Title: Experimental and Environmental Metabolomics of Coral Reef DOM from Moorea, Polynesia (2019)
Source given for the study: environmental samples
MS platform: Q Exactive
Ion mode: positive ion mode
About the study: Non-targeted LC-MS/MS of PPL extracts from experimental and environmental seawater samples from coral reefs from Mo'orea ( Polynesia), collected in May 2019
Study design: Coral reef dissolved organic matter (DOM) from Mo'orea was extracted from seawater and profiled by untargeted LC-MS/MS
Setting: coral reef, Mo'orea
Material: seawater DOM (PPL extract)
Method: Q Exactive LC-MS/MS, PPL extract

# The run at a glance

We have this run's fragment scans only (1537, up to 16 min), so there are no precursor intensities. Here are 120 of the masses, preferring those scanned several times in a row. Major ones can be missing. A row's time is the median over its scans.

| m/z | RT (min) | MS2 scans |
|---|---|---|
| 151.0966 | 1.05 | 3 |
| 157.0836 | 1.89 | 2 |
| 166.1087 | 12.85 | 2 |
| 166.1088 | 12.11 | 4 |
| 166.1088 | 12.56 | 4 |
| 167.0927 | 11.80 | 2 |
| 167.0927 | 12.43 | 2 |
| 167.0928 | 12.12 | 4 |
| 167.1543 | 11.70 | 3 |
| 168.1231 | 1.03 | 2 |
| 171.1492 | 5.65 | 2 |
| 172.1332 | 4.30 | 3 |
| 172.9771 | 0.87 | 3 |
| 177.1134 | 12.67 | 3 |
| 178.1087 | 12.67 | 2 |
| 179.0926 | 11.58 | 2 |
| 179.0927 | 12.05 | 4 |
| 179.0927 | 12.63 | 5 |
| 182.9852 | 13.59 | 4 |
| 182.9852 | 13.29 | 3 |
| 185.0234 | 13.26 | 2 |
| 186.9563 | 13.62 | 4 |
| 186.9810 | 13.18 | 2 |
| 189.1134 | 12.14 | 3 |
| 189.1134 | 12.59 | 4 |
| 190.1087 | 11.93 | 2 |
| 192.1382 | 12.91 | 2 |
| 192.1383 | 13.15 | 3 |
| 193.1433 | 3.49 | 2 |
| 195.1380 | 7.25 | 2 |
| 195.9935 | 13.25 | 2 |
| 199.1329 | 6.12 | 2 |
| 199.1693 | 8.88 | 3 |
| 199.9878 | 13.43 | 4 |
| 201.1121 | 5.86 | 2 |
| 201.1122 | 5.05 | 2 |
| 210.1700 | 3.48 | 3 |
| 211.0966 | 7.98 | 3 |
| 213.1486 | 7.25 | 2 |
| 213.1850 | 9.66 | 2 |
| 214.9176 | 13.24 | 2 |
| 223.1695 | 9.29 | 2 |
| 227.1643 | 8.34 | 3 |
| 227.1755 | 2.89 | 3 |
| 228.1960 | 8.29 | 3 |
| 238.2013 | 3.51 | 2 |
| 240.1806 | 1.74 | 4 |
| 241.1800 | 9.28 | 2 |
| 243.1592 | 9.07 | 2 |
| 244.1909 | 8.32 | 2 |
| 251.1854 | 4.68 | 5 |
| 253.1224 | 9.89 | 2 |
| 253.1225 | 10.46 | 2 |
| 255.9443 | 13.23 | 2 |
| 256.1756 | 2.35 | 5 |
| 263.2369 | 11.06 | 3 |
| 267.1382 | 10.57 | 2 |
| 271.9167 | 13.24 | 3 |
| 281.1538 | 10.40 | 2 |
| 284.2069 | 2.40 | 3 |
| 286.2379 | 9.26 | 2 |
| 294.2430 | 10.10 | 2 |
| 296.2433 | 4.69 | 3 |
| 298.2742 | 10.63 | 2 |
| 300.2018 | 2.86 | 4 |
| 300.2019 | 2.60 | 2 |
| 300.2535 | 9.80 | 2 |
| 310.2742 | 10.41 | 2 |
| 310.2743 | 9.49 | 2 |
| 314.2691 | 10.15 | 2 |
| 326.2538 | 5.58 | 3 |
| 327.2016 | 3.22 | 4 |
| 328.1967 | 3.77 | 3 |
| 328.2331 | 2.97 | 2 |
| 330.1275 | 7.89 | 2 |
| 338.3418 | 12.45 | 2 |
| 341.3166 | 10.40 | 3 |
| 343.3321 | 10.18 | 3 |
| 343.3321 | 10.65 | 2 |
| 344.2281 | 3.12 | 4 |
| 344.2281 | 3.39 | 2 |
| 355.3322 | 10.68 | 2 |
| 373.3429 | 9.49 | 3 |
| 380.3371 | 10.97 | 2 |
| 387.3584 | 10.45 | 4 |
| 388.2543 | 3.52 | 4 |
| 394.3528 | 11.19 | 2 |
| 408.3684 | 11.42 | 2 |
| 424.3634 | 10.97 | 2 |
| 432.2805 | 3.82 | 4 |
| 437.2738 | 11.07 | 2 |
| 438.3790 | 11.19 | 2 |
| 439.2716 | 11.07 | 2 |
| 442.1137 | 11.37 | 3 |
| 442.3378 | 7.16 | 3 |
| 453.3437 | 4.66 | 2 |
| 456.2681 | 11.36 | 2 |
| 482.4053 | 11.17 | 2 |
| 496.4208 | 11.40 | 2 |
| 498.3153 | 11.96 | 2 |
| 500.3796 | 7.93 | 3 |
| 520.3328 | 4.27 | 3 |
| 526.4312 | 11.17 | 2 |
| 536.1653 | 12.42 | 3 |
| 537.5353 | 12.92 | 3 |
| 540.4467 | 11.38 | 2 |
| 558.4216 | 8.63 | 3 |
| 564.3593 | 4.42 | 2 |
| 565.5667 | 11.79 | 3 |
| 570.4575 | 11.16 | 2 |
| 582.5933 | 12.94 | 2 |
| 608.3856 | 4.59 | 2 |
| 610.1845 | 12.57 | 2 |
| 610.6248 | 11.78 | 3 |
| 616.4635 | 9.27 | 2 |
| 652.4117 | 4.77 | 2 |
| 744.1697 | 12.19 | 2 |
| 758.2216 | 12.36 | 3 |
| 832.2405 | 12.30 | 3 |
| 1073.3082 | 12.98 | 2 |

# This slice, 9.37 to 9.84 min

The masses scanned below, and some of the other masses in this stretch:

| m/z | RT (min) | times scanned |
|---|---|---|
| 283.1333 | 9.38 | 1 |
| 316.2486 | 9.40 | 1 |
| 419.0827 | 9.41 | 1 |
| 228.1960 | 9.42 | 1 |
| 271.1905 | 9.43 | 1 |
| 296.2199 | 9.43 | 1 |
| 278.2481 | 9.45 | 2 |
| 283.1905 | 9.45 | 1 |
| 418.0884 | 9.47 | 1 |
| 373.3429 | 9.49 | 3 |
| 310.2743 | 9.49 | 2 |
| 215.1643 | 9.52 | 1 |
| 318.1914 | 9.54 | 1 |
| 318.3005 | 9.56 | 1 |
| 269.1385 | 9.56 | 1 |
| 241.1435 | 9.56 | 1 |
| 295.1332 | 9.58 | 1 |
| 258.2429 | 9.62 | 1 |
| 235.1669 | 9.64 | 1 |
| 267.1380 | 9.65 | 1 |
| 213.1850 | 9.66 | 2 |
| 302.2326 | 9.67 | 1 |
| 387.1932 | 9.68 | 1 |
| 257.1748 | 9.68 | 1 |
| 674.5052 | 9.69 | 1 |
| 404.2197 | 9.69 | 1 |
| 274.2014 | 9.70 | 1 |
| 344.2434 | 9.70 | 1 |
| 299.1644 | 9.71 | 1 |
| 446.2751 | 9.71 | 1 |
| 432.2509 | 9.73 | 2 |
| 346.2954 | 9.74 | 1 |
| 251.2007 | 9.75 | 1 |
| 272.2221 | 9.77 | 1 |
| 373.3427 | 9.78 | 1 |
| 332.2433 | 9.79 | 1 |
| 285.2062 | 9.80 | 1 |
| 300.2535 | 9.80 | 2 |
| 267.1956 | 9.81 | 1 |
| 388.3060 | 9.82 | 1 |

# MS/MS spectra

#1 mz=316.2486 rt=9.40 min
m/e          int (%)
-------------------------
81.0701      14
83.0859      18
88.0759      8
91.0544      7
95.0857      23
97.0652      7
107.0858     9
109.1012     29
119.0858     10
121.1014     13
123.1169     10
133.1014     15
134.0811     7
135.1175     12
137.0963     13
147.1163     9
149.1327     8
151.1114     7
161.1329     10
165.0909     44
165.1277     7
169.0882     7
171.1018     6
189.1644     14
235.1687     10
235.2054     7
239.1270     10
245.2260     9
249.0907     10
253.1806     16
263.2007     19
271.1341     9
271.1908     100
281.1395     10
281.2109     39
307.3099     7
Assigned ions: 281.2109 C17H29O3+, 271.1908 C15H27O4+, 263.2007 C17H27O2+, 165.0909 C10H13O2+, 109.1012 C8H13+, 95.0857 C7H11+. Likely formula C17H30O4 ([M+NH4]+, ion C17H34NO4+). (p = 0.90)

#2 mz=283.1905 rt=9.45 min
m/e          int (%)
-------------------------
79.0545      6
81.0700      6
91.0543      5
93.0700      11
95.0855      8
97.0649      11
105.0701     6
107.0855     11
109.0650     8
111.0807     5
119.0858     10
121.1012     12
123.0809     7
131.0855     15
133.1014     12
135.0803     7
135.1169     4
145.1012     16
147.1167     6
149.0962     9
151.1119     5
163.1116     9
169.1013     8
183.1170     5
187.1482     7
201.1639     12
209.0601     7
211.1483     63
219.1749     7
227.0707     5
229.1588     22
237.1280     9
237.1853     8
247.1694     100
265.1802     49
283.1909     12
Peaks explained: 247.1694 C16H23O2+, 211.1483 C16H19+. Ion formula C16H27O4+; adduct and structure open. (p = 1.00)

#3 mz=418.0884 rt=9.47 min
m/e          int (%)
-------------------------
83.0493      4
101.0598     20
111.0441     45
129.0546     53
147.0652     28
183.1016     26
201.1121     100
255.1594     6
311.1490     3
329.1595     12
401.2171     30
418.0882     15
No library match. Formula candidates: C16H21NO10P+ 0.17. Fragments with one fitting formula: 101.0598 C5H9O2+.

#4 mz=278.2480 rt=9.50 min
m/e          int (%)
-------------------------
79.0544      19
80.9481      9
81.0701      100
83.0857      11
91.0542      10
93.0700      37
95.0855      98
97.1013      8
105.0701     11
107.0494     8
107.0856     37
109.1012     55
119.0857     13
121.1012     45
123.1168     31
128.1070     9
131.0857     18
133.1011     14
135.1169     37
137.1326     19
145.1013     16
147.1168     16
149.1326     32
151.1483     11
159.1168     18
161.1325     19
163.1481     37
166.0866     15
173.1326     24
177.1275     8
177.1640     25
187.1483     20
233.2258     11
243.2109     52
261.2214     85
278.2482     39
Assigned ions: 261.2214 C18H29O+, 109.1012 C8H13+, 95.0855 C7H11+, 81.0701 C6H9+. Ion formula C18H32NO+; adduct and structure open. (p = 0.96)

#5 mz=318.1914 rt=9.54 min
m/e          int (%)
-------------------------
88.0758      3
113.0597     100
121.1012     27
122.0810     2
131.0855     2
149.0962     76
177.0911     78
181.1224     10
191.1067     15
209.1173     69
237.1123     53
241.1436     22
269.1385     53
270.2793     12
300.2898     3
Fragment formulas: 237.1123 C13H17O4+, 209.1173 C12H17O3+, 149.0962 C10H13O+, 113.0597 C6H9O2+. Likely formula C15H24O6 ([M+NH4]+, ion C15H28NO6+). (p = 0.99)

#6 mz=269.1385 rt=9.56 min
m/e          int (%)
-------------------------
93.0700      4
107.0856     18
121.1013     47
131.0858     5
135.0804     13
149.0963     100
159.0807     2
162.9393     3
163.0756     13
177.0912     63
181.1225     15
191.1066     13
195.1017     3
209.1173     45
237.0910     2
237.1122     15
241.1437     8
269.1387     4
Ion formula C14H21O5+; adduct and structure open. (p = 1.00)

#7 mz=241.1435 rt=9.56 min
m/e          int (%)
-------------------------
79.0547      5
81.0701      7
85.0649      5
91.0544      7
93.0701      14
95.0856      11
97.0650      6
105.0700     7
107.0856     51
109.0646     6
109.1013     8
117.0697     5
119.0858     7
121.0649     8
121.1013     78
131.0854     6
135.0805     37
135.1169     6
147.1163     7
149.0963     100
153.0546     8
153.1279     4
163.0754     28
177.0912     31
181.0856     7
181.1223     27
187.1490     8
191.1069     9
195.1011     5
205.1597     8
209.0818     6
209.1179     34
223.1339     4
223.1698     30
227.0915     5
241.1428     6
Fragment formulas: 209.1179 C12H17O3+, 177.0912 C11H13O2+, 149.0963 C10H13O+, 135.0805 C9H11O+, 121.1013 C9H13+, 107.0856 C8H11+. Ion formula C13H21O4+; adduct and structure open. (p = 1.00)

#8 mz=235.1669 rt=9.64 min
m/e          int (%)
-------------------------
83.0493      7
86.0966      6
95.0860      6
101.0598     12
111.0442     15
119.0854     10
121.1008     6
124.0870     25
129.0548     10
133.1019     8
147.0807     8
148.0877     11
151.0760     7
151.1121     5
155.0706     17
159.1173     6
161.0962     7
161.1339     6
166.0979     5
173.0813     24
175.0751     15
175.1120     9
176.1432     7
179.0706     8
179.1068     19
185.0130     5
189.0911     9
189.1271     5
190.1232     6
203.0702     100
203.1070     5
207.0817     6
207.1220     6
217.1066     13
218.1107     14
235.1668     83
Ion formula probably C13H24NaO2+. This ion alone may not settle the call. Some main peaks are unassigned, so the spectrum may be mixed.

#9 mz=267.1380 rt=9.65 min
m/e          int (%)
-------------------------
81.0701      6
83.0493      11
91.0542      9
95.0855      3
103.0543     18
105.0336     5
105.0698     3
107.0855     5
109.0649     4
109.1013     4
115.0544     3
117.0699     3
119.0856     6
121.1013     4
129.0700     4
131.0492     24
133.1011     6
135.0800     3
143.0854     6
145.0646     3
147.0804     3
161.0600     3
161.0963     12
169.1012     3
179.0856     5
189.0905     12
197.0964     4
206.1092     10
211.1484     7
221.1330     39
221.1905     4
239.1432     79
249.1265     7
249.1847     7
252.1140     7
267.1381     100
Fragments: 239.1432 C17H19O+, 221.1330 C17H17+, 131.0492 C9H7O+, 103.0543 C8H7+. Ion formula C18H19O2+; adduct and structure open. (p = 0.98)

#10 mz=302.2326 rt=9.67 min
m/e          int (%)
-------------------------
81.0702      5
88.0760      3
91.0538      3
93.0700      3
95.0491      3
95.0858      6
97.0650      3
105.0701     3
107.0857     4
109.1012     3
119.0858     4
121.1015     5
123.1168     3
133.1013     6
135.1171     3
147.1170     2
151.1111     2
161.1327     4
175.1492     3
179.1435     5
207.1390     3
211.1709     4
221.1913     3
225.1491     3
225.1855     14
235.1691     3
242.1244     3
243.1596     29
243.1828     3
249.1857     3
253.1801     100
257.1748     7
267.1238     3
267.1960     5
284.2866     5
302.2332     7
Fragment formulas: 257.1748 C14H25O4+, 253.1801 C15H25O3+, 243.1596 C13H23O4+, 225.1855 C14H25O2+. Ion formula C16H32NO4+; adduct and structure open. (p = 1.00)

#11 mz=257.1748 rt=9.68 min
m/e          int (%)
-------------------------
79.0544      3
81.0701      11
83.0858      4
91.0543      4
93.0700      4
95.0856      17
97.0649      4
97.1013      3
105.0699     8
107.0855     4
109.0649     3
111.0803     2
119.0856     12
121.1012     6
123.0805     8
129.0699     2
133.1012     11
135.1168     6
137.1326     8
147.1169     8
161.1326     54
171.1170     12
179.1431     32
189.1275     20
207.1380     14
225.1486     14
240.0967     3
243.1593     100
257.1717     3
Assigned product ions: 243.1593 C13H23O4+, 189.1275 C13H17O+, 179.1431 C12H19O+, 161.1326 C12H17+. Ion formula C14H25O4+; adduct and structure open. (p = 1.00)

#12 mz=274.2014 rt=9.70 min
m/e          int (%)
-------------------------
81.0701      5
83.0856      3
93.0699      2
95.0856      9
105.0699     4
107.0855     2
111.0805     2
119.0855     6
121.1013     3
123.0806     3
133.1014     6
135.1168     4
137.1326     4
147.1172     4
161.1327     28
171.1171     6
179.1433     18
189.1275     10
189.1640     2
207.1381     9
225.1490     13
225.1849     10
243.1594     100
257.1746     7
Assigned ions: 243.1594 C13H23O4+, 179.1433 C12H19O+, 161.1327 C12H17+. Ion formula C14H28NO4+; adduct and structure open. (p = 1.00)

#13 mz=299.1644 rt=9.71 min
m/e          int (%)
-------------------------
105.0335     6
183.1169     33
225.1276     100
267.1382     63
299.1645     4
Ion formula C19H23O3+; adduct and structure open. (p = 0.99)

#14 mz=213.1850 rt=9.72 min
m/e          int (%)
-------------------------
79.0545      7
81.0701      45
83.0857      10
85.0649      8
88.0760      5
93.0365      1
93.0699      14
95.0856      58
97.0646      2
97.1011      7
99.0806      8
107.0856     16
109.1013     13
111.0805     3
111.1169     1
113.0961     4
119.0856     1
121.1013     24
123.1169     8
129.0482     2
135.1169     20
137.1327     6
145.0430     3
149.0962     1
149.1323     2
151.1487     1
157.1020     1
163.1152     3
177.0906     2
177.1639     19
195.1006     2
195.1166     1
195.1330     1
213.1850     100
Fragment formulas: 177.1639 C13H21+, 135.1169 C10H15+, 95.0856 C7H11+, 81.0701 C6H9+. Ion formula C13H25O2+; adduct and structure open. (p = 1.00)

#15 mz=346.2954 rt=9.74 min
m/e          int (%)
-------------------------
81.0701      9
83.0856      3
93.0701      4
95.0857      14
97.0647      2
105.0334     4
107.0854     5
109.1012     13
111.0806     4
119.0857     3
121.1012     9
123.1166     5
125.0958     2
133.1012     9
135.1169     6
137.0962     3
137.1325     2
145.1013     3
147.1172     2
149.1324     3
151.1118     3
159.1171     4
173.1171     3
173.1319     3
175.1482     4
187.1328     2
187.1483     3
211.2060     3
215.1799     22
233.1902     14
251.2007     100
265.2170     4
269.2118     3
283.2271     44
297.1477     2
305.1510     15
Fragment formulas: 283.2271 C17H31O3+, 251.2007 C16H27O2+, 233.1902 C16H25O+, 215.1799 C16H23+, 109.1012 C8H13+, 95.0857 C7H11+. Likely formula C19H36O4 ([M+NH4]+, ion C19H40NO4+). (p = 0.92) Likely class: Fatty Acyls.

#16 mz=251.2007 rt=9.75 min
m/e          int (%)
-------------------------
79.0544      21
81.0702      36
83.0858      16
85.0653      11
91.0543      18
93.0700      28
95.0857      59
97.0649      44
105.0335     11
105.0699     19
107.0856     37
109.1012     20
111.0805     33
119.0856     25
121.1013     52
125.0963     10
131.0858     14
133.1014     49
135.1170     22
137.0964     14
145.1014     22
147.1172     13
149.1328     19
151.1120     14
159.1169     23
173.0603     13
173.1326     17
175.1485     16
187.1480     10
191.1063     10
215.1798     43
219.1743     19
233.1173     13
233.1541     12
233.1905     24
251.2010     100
Fragment formulas: 133.1014 C10H13+, 121.1013 C9H13+, 97.0649 C6H9O+, 95.0857 C7H11+. Ion formula C16H27O2+; adduct and structure open. (p = 0.99)

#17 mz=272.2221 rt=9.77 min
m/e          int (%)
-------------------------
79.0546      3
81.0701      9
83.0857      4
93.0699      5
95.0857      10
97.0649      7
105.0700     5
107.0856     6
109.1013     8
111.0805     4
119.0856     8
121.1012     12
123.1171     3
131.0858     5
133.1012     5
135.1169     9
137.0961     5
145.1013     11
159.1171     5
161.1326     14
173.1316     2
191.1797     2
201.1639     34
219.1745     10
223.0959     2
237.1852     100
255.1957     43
Peaks explained: 255.1957 C15H27O3+, 237.1852 C15H25O2+, 201.1639 C15H21+. Ion formula C15H30NO3+; adduct and structure open. (p = 1.00)

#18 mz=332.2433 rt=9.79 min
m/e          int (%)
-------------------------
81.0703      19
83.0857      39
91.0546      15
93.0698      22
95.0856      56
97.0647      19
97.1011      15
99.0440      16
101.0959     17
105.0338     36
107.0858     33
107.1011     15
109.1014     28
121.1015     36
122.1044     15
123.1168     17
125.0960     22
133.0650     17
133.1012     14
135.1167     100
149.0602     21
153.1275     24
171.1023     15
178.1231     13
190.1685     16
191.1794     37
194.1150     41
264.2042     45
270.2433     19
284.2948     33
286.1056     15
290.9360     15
Ion formula probably C17H34NO5+. (p = 0.60)

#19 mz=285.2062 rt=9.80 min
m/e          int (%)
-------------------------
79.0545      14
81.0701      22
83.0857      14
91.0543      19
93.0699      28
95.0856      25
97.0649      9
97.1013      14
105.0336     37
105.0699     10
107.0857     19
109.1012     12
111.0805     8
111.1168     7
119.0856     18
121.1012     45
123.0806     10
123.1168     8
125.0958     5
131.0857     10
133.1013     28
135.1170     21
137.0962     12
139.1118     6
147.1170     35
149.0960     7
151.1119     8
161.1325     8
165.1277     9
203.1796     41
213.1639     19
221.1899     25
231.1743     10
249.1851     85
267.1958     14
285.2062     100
Fragment formulas: 249.1851 C16H25O2+, 203.1796 C15H23+, 121.1012 C9H13+, 105.0336 C7H5O+. Ion formula C16H29O4+; adduct and structure open. (p = 1.00)

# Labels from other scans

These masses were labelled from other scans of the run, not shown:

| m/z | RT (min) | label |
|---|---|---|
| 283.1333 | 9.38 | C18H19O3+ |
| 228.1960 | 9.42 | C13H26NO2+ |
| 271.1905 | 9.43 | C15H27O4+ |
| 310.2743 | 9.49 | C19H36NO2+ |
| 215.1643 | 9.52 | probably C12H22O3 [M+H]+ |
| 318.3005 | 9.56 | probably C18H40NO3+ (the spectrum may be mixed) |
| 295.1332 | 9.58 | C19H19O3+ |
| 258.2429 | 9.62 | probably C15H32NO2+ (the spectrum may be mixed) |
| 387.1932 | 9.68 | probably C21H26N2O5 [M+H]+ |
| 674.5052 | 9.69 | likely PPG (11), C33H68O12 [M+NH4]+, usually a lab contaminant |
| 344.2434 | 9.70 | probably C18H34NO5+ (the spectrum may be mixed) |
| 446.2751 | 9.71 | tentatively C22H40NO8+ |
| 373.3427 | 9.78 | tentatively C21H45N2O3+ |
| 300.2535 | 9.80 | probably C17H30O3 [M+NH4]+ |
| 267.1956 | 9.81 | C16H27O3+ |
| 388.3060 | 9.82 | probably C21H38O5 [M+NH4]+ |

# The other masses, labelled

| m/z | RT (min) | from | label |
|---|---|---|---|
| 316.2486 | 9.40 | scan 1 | probably C17H30O4 [M+NH4]+ |
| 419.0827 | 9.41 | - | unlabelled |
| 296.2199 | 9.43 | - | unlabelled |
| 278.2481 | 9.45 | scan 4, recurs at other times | C18H32NO+ (perhaps background, or a peak's tail) |
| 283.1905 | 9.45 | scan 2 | C16H27O4+ |
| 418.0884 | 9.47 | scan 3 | unlabelled |
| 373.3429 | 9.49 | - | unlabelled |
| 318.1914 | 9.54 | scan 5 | probably C15H24O6 [M+NH4]+ |
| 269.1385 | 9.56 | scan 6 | C14H21O5+ |
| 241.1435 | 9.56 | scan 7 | C13H21O4+ |
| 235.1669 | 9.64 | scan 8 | tentatively C13H24NaO2+ (the spectrum may be mixed) |
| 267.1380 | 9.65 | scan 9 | C18H19O2+ |
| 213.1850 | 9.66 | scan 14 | C13H25O2+ |
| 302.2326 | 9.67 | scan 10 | C16H32NO4+ |
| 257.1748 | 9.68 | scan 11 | C14H25O4+ |
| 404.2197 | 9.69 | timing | probably [M+NH4]+ of the molecule that gives 387.1932 (C21H26N2O5) |
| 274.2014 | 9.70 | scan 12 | C14H28NO4+ |
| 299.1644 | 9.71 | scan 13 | C19H23O3+ |
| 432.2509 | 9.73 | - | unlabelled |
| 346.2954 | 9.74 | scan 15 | probably C19H36O4 [M+NH4]+ |
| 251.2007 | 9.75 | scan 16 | C16H27O2+ |
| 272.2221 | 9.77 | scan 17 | C15H30NO3+ |
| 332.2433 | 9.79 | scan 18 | tentatively C17H34NO5+ |
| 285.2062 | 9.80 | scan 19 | C16H29O4+ |

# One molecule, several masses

- At 9.68 min, 2 masses probably come from one molecule, C21H26N2O5: 387.1932 [M+H]+ and 404.2197 [M+NH4]+.